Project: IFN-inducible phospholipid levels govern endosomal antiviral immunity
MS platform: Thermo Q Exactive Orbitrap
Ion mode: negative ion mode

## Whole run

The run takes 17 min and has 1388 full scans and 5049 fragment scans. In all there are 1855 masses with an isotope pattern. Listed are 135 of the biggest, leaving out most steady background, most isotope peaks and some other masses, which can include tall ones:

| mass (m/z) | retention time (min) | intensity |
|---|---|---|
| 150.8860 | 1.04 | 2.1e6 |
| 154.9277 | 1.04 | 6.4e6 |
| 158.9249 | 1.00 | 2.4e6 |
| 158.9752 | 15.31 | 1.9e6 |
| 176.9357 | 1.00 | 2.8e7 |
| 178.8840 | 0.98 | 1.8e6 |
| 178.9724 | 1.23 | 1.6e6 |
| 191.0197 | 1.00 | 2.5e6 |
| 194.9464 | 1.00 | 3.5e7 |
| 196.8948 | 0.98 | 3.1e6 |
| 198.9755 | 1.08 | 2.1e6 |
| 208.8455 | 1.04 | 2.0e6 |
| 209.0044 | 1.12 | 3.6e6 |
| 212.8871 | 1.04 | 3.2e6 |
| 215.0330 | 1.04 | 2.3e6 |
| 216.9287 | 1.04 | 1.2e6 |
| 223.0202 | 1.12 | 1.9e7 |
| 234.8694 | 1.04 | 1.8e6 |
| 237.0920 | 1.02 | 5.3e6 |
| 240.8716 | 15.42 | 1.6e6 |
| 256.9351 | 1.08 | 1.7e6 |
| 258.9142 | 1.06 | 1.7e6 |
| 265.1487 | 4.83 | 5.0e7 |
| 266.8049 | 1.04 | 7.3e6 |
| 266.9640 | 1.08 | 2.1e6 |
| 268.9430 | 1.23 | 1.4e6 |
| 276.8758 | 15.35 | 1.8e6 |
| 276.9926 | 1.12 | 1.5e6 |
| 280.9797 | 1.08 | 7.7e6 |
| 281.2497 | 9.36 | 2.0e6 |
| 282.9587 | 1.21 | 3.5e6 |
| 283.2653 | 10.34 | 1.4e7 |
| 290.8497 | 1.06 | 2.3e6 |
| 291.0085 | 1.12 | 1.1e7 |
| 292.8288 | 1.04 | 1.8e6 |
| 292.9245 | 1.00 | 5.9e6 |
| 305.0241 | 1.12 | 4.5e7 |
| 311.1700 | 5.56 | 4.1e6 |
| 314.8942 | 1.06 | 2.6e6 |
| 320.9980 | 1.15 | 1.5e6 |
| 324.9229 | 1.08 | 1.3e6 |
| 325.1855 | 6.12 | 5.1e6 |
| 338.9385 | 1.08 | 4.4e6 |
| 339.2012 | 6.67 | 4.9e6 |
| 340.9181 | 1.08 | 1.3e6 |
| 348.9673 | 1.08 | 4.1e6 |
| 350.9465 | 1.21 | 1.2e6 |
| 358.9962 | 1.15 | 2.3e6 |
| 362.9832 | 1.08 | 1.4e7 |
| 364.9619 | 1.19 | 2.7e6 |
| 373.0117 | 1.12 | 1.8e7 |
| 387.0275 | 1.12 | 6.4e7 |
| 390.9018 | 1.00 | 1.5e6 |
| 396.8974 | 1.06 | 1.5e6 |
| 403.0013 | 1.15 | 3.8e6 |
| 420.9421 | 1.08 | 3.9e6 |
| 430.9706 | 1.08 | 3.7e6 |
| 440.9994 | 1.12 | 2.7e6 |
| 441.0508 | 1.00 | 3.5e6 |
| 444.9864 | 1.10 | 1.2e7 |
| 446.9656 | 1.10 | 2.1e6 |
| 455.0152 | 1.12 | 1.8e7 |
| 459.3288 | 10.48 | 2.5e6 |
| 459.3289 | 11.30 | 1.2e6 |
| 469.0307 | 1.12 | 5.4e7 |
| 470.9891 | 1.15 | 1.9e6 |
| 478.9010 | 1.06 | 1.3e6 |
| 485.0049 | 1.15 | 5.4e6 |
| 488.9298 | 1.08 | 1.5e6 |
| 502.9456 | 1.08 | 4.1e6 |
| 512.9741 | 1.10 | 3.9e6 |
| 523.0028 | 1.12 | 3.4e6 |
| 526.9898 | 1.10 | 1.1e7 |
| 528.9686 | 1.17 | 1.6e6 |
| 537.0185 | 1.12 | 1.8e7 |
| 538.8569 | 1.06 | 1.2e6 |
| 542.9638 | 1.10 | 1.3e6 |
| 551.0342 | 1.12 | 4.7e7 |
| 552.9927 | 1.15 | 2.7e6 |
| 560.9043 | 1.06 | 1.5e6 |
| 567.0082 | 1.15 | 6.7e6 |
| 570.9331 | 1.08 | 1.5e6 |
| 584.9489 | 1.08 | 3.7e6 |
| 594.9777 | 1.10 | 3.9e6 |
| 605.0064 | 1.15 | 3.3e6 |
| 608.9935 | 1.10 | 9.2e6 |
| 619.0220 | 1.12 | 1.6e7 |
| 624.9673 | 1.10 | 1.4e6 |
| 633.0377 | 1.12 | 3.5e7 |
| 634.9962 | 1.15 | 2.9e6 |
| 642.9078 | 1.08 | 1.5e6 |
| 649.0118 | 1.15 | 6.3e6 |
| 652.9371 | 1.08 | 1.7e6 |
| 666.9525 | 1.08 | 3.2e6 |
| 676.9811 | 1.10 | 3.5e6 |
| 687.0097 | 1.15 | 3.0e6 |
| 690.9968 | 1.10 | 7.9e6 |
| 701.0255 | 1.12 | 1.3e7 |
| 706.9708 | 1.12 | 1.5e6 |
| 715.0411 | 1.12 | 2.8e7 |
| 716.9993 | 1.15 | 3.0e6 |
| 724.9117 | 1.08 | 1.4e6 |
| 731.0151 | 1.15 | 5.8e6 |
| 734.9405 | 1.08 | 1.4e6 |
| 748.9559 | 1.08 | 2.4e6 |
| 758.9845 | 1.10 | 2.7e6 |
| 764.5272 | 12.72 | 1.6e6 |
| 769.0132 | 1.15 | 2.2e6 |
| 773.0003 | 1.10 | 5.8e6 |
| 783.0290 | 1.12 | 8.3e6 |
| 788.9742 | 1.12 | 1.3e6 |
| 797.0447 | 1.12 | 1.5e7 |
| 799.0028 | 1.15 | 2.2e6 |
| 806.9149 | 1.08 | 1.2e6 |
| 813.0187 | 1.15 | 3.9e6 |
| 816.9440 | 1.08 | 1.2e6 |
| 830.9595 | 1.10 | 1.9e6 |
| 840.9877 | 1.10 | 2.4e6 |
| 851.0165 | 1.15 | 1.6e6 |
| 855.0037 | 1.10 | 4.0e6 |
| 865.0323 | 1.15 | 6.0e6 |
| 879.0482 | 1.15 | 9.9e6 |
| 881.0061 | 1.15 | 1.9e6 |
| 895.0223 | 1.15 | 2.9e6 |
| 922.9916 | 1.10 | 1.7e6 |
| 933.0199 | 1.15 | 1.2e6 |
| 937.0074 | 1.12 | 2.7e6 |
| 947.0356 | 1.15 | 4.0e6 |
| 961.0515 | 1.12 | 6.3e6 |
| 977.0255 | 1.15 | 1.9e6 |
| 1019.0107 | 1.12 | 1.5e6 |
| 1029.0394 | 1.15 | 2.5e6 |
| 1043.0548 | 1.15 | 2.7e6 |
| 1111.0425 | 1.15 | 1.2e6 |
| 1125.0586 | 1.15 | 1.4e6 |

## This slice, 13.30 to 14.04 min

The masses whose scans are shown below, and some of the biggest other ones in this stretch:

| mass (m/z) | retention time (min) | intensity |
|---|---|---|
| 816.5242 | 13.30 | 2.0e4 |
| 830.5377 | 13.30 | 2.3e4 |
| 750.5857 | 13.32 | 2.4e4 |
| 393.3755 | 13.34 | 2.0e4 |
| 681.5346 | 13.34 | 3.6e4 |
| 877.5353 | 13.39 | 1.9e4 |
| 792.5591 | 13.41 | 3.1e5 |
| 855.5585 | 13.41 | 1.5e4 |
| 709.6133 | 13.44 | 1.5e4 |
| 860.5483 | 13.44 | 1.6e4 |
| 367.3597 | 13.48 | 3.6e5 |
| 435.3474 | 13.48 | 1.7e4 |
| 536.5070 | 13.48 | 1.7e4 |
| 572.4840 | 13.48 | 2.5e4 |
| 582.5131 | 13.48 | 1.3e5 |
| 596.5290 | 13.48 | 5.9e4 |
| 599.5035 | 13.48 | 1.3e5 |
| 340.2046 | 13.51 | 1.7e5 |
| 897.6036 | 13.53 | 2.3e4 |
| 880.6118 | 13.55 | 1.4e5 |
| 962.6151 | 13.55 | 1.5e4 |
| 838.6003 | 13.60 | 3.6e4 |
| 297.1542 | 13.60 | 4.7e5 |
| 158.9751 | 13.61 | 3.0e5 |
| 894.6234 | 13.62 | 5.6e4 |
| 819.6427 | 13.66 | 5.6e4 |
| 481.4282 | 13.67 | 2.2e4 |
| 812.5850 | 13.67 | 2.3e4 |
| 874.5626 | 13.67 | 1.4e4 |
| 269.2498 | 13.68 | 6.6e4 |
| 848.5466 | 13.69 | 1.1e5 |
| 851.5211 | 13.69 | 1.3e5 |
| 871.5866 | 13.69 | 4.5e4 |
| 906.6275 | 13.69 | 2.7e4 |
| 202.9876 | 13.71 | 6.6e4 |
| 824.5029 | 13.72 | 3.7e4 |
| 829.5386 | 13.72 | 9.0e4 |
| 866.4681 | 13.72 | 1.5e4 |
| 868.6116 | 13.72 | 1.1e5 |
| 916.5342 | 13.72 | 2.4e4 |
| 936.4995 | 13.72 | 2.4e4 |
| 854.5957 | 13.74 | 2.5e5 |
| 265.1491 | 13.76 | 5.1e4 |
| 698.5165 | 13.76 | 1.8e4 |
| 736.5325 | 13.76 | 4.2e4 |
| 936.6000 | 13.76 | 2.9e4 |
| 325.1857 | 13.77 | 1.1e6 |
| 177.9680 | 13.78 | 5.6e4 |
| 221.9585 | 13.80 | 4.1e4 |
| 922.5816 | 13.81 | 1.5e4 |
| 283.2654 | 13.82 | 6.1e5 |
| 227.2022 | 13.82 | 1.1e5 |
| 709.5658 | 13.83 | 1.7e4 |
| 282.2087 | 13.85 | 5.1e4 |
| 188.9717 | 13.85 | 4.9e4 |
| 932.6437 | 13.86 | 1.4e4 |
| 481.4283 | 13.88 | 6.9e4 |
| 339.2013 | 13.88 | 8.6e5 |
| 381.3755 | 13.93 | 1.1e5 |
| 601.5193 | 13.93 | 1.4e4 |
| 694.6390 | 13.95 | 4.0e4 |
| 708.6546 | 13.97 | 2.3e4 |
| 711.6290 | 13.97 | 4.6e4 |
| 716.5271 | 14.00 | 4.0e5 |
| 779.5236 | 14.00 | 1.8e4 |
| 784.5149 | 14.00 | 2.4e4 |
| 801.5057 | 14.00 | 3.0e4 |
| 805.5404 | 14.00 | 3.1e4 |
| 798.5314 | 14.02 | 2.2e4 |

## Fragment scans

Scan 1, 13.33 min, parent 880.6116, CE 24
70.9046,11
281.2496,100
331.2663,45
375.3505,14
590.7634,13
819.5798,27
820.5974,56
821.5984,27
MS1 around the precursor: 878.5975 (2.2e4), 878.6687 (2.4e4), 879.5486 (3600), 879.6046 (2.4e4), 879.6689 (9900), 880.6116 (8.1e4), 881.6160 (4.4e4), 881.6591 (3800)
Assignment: Likely formula C48H86NO8P ([M+HCOO]-, ion C49H87NO10P-).

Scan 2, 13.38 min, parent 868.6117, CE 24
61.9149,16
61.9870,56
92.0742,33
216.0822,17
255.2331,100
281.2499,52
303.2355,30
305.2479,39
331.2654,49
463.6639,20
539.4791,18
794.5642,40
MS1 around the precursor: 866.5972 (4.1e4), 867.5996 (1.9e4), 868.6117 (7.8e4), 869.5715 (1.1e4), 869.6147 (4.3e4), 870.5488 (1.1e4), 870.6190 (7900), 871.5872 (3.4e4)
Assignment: Ion formula probably C48H87NO10P-. This scan alone may not settle the call.

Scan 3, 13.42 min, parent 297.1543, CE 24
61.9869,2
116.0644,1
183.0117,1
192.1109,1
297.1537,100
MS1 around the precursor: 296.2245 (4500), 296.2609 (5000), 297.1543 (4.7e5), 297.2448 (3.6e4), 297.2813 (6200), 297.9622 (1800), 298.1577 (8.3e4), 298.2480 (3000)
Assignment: The ion is C16H25O3S-. This scan alone may not settle the call.

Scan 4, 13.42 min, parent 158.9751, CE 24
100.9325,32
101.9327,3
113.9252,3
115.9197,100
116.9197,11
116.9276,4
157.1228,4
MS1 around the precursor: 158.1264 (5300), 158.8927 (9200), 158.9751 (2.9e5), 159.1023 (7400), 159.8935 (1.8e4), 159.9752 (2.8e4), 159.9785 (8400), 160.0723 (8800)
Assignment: Reads as inorganic or metal-containing ion.

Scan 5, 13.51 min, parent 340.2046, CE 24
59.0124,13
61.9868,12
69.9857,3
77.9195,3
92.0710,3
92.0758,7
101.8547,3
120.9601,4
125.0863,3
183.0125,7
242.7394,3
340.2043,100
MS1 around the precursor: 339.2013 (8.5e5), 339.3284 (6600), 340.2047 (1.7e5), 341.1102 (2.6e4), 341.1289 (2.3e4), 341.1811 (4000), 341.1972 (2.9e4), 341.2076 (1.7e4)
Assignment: Ion formula probably C19H31O3S-. What was isolated is the M+1 isotope of that ion.

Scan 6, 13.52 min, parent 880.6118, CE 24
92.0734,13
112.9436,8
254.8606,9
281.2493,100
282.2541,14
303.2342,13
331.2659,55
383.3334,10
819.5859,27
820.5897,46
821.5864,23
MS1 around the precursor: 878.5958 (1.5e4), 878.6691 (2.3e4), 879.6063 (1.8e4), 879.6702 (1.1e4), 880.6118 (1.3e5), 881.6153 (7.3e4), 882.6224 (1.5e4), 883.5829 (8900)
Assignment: Lipid: PC 18:1_22:4 (C48H86NO8P, [M+HCOO]-).
Annotated peaks:
m/z 281.2493 C18H33O2-
m/z 303.2342 C20H31O2-

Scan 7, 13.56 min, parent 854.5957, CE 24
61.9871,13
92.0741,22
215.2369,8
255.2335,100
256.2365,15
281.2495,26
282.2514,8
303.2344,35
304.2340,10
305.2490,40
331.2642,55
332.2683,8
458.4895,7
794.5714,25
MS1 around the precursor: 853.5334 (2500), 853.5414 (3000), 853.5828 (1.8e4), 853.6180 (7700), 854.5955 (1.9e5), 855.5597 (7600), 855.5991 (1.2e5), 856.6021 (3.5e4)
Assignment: Comes out with scan 2, and the two masses fit one molecule, C46H84NO8P, as [M+CH3COO]- there and [M+HCOO]- here. PC 38:4, C46H84NO8P, [M+HCOO]-; phosphatidylcholine by its class-specific fragments. Sum composition; the individual chains are not resolved.
Annotated peaks:
m/z 255.2335 C16H31O2-
m/z 281.2495 C18H33O2-
m/z 305.2490 C20H33O2-
m/z 331.2642 C22H35O2-
m/z 794.5714 C45H81NO8P- (loss of C2H4O2)

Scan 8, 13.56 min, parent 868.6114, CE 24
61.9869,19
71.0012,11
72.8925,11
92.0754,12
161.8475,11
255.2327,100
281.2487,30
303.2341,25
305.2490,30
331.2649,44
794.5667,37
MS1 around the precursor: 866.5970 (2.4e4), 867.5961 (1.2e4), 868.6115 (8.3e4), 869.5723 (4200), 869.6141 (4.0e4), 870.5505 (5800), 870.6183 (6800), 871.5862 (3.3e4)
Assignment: PC 38:4, C46H84NO8P, [M+CH3COO]-; phosphatidylcholine by its class-specific fragments.
Annotated peaks:
m/z 255.2327 C16H31O2-
m/z 281.2487 C18H33O2-
m/z 303.2341 C20H31O2-
m/z 305.2490 C20H33O2-
m/z 331.2649 C22H35O2-

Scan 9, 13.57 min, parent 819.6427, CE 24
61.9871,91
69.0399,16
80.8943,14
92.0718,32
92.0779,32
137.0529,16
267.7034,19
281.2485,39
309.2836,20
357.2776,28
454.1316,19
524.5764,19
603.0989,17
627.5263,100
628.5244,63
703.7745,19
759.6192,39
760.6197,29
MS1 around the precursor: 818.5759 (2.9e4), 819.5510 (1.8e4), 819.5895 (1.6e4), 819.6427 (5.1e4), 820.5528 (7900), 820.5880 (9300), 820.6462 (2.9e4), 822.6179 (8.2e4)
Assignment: Precursor loses C2H4O2 to 759.6192. No confident formula. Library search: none.

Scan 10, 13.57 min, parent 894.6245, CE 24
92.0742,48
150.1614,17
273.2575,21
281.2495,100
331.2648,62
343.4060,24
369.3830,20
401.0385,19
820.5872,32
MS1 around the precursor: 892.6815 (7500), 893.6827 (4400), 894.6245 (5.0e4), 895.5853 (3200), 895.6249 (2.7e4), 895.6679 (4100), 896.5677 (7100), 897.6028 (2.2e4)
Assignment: The fragments point to phosphatidylcholine: PC 18:1_22:4, C48H86NO8P, [M+CH3COO]-.
Annotated peaks:
m/z 281.2495 C18H33O2-
m/z 331.2648 C22H35O2-
m/z 820.5872 C47H83NO8P- (loss of C3H6O2)

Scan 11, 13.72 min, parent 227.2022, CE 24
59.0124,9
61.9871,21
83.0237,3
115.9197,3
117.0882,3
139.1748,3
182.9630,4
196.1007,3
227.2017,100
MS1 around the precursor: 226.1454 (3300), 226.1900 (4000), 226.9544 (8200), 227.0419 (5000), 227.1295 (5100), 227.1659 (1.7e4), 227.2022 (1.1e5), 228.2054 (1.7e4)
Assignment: The ion is C14H27O2-. Possibly formed in the source.

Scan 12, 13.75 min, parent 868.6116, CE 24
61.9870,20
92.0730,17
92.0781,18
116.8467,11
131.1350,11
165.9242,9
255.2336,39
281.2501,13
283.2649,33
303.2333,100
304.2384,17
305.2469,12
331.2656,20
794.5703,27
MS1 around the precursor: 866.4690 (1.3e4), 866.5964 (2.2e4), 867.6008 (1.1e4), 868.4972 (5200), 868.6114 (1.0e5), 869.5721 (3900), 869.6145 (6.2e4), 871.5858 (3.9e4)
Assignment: Level 3: PC 38:4 | C46H84NO8P | [M+CH3COO]-.
Annotated peaks:
m/z 255.2336 C16H31O2-
m/z 283.2649 C18H35O2-
m/z 303.2333 C20H31O2-
m/z 794.5703 C45H81NO8P- (loss of C3H6O2)

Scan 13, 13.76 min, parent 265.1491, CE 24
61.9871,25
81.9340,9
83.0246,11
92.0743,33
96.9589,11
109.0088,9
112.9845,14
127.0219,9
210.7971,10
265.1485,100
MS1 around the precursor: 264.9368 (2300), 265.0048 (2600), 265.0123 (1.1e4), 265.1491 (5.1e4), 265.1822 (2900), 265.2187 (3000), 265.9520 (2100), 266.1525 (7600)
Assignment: The ion is C12H25O4S-. This scan alone may not settle the call.

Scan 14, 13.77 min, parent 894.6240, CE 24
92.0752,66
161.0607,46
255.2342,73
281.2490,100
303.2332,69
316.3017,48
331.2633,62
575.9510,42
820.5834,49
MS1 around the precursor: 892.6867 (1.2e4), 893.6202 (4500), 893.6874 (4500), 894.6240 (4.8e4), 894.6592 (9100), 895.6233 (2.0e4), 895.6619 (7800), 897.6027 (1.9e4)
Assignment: PC 18:1_22:4, C48H86NO8P, [M+CH3COO]-; phosphatidylcholine by its class-specific fragments. Double-bond positions are not determined.
Annotated peaks:
m/z 161.0607 C10H9O2-
m/z 281.2490 C18H33O2-
m/z 303.2332 C20H31O2-
m/z 316.3017 C22H38N-

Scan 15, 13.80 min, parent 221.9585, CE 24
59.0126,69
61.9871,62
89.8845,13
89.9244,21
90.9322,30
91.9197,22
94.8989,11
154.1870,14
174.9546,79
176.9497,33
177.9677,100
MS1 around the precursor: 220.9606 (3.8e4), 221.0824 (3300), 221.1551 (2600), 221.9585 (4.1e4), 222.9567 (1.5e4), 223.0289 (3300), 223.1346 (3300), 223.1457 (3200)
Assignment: Reads as inorganic or metal-containing ion.

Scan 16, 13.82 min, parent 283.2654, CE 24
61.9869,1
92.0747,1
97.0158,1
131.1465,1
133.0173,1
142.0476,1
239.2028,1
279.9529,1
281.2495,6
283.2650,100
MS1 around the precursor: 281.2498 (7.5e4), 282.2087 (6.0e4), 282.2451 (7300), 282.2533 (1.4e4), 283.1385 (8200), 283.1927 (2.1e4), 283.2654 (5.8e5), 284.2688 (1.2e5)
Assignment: The ion is C18H35O2-. Possibly formed in the source.

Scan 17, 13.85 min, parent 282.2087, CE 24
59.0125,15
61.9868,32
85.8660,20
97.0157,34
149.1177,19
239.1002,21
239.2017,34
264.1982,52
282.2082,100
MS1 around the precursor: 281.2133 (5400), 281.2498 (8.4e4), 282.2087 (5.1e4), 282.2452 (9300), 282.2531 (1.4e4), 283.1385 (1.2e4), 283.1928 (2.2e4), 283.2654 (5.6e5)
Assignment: Ion formula probably C16H28NO3-.

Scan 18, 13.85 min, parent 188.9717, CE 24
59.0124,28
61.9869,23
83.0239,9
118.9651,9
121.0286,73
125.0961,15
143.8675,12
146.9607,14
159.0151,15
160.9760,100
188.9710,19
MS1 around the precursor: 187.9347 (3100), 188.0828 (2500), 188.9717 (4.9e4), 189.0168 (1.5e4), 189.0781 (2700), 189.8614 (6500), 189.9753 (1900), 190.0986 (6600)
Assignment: Precursor loses CO to 160.9760, C2H2O to 146.9607. No confident formula. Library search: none.

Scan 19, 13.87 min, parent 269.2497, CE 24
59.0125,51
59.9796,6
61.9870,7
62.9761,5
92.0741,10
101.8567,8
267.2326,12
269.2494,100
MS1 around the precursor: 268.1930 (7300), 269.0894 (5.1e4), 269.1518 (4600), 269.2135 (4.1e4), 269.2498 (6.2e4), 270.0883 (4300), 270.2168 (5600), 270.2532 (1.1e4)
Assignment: The ion is C17H33O2-. The spectrum may be mixed.

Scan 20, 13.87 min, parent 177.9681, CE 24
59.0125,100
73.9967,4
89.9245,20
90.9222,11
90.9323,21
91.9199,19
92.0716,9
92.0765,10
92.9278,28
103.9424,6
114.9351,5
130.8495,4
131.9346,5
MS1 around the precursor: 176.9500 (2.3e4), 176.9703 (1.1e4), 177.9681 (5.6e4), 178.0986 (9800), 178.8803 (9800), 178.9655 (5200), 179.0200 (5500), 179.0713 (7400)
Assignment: Reads as inorganic or metal-containing ion.

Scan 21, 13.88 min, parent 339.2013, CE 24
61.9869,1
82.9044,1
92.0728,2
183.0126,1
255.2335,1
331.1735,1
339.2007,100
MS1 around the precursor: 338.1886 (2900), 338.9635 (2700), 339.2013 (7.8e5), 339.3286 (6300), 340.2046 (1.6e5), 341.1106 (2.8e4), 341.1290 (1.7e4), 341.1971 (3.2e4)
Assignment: Ion formula probably C19H31O3S-. This scan alone may not settle the call.

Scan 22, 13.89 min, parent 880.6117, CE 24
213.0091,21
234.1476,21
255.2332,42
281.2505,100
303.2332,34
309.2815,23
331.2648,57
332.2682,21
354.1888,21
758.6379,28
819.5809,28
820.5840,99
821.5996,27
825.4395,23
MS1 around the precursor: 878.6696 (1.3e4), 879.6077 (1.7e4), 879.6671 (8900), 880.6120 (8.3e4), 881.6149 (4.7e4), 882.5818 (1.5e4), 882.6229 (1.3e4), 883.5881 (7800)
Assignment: Fragments are those of a phosphatidylcholine. Mass fits PC 40:5, C48H86NO8P, as [M+HCOO]-. Sum composition; the individual chains are not resolved.
Annotated peaks:
m/z 255.2332 C16H31O2-
m/z 303.2332 C20H31O2-
m/z 331.2648 C22H35O2-
m/z 819.5809 C47H82NO8P-•

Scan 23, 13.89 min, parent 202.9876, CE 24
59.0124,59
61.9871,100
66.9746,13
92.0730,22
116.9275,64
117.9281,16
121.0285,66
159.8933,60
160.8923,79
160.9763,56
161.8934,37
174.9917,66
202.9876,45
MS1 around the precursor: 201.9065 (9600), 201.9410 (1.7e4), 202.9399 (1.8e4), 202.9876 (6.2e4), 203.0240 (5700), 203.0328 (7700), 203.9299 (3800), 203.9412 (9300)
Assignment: Reads as inorganic or metal-containing ion. This scan alone may not settle the call.

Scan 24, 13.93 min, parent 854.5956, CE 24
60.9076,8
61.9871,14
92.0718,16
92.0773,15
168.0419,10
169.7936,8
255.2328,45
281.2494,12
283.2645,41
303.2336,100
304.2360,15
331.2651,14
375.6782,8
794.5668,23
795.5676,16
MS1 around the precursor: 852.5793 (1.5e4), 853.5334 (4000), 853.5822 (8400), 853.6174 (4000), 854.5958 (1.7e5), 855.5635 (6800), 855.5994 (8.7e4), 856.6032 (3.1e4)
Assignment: This mass peaks at the same time as that of scan 8, and the two masses fit one molecule, C46H84NO8P, as [M+CH3COO]- there and [M+HCOO]- here. Lipid: PC 18:0_20:4 (C46H84NO8P, [M+HCOO]-). Double-bond positions are not determined.
Annotated peaks:
m/z 92.0718 C3H10NO2-
m/z 255.2328 C16H31O2-
m/z 281.2494 C18H33O2-
m/z 283.2645 C18H35O2-
m/z 303.2336 C20H31O2-
m/z 331.2651 C22H35O2-

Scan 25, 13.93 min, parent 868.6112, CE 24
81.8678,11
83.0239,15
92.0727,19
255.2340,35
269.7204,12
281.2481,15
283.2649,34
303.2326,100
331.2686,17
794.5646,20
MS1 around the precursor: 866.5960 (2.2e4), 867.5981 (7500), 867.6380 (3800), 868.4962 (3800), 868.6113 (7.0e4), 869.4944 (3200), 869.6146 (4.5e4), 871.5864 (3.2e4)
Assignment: The ion is C48H87NO10P-. Class: Glycerophospholipids.
Annotated peaks:
m/z 92.0727 C3H10NO2-
m/z 255.2340 C16H31O2-
m/z 281.2481 C18H33O2-
m/z 283.2649 C18H35O2-
m/z 303.2326 C20H31O2-

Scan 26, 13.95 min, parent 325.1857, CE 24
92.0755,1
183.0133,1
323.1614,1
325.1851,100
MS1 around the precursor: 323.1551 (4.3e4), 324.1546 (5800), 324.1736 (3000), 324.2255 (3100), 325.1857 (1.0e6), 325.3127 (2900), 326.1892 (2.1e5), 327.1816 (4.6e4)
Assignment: The ion is C18H29O3S-. This scan alone may not settle the call.

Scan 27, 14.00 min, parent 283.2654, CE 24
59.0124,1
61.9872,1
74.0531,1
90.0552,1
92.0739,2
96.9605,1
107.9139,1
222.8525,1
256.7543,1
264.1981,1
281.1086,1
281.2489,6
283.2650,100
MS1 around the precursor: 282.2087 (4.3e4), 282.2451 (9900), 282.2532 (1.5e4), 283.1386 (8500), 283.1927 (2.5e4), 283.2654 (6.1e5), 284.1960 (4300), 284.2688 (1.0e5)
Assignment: The ion is C18H35O2-. This scan alone may not settle the call.

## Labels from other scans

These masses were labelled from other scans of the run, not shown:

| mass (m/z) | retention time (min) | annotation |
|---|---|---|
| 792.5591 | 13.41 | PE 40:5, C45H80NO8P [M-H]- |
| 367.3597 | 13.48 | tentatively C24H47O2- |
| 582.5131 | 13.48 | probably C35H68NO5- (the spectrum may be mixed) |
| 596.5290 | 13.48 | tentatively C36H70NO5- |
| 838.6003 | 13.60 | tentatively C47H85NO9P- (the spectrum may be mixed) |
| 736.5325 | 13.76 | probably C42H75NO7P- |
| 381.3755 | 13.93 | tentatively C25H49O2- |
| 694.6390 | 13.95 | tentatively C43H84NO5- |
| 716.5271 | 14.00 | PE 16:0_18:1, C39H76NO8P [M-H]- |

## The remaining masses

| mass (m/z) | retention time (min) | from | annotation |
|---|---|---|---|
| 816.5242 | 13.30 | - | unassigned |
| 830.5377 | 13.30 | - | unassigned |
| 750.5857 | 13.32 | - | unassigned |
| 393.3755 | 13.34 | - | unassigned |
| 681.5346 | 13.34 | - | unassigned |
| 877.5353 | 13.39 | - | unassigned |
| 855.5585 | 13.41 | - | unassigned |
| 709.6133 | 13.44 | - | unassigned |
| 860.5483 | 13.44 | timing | probably [M-H+HCOONa]- of the molecule that gives 792.5591 (PE 40:5) |
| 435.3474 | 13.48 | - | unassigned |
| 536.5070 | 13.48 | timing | probably [M-H]- of the molecule that gives 582.5131 (C34H67NO3) |
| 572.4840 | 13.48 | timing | probably [M+Cl]- of the molecule that gives 582.5131 (C34H67NO3) |
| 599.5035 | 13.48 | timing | probably [M+NO3]- of the molecule that gives 582.5131 (C34H67NO3) |
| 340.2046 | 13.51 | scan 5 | perhaps an isotope peak of C19H31O3S- |
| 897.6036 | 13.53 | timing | probably [M+NO3]- of the molecule that gives 880.6118 (PC 18:1_22:4) |
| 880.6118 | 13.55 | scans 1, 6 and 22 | PC 18:1_22:4, C48H86NO8P [M+HCOO]- |
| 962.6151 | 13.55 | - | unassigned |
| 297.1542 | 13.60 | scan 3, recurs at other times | probably C16H25O3S- (perhaps background, or a peak's tail) |
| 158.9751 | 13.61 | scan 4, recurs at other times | probably an inorganic or metal-containing ion (perhaps background, or a peak's tail) |
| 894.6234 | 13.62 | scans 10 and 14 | PC 18:1_22:4, C48H86NO8P [M+CH3COO]- |
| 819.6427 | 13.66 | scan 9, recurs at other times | unassigned (perhaps background, or a peak's tail) |
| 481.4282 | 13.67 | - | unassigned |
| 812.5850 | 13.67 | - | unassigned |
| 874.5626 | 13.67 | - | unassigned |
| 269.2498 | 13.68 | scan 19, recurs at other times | probably C17H33O2- (the spectrum may be mixed) (perhaps background, or a peak's tail) |
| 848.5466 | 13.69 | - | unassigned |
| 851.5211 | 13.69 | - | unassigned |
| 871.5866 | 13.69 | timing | probably [M+NO3]- of the molecule that gives 854.5957 (PC 38:4) |
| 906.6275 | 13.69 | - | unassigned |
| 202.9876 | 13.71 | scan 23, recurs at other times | probably an inorganic or metal-containing ion (perhaps background, or a peak's tail) |
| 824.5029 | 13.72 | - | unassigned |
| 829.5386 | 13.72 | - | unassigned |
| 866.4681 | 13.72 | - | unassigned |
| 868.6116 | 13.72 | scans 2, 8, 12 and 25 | PC 38:4, C46H84NO8P [M+CH3COO]- |
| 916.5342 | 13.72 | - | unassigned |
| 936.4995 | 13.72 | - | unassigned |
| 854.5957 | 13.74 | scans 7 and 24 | PC 38:4, C46H84NO8P [M+HCOO]- |
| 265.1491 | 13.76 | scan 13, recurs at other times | probably C12H25O4S- (perhaps background, or a peak's tail) |
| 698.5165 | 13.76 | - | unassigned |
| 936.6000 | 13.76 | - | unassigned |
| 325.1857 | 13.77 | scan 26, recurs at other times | probably C18H29O3S- (perhaps background, or a peak's tail) |
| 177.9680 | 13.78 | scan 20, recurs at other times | probably an inorganic or metal-containing ion (perhaps background, or a peak's tail) |
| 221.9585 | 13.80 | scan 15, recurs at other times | probably an inorganic or metal-containing ion (perhaps background, or a peak's tail) |
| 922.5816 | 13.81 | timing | probably [M+HCOO+HCOONa]- of the molecule that gives 854.5957 (PC 38:4) |
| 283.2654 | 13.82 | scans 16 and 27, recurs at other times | probably C18H35O2- (perhaps background, or a peak's tail) |
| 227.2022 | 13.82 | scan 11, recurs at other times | probably C14H27O2- (perhaps background, or a peak's tail) |
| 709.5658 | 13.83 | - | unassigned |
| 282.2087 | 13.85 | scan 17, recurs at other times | tentatively C16H28NO3- (perhaps background, or a peak's tail) |
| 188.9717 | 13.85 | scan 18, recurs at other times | unassigned (perhaps background, or a peak's tail) |
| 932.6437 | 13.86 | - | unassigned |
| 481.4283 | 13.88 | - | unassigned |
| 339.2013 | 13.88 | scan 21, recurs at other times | tentatively C19H31O3S- (perhaps background, or a peak's tail) |
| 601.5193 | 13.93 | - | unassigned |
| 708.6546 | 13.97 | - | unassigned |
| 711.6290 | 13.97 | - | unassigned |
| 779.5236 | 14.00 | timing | probably [M+NO3]- of the molecule that gives 716.5271 (PE 16:0_18:1) |
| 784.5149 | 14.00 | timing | probably [M-H+HCOONa]- of the molecule that gives 716.5271 (PE 16:0_18:1) |
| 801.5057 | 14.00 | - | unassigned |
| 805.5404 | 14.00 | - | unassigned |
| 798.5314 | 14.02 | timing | probably [M-H+CH3COONa]- of the molecule that gives 716.5271 (PE 16:0_18:1) |

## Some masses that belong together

- At 13.41 min, 2 masses probably come from one molecule, PE 40:5 (C45H80NO8P): 792.5591 [M-H]- and 860.5483 [M-H+HCOONa]-.
- At 13.48 min, 4 masses probably come from one molecule, C34H67NO3: 582.5131 [M+HCOO]-, 536.5070 [M-H]-, 572.4840 [M+Cl]- and 599.5035 [M+NO3]-.
- At 13.55 min, 2 masses probably come from one molecule, PC 18:1_22:4 (C48H86NO8P): 880.6118 [M+HCOO]- and 897.6036 [M+NO3]-.
- At 13.74 min, 3 masses probably come from one molecule, PC 38:4 (C46H84NO8P): 854.5957 [M+HCOO]-, 871.5866 [M+NO3]- and 922.5816 [M+HCOO+HCOONa]-.
- At 14.00 min, 4 masses probably come from one molecule, PE 16:0_18:1 (C39H76NO8P): 716.5271 [M-H]-, 779.5236 [M+NO3]-, 784.5149 [M-H+HCOONa]- and 798.5314 [M-H+CH3COONa]-.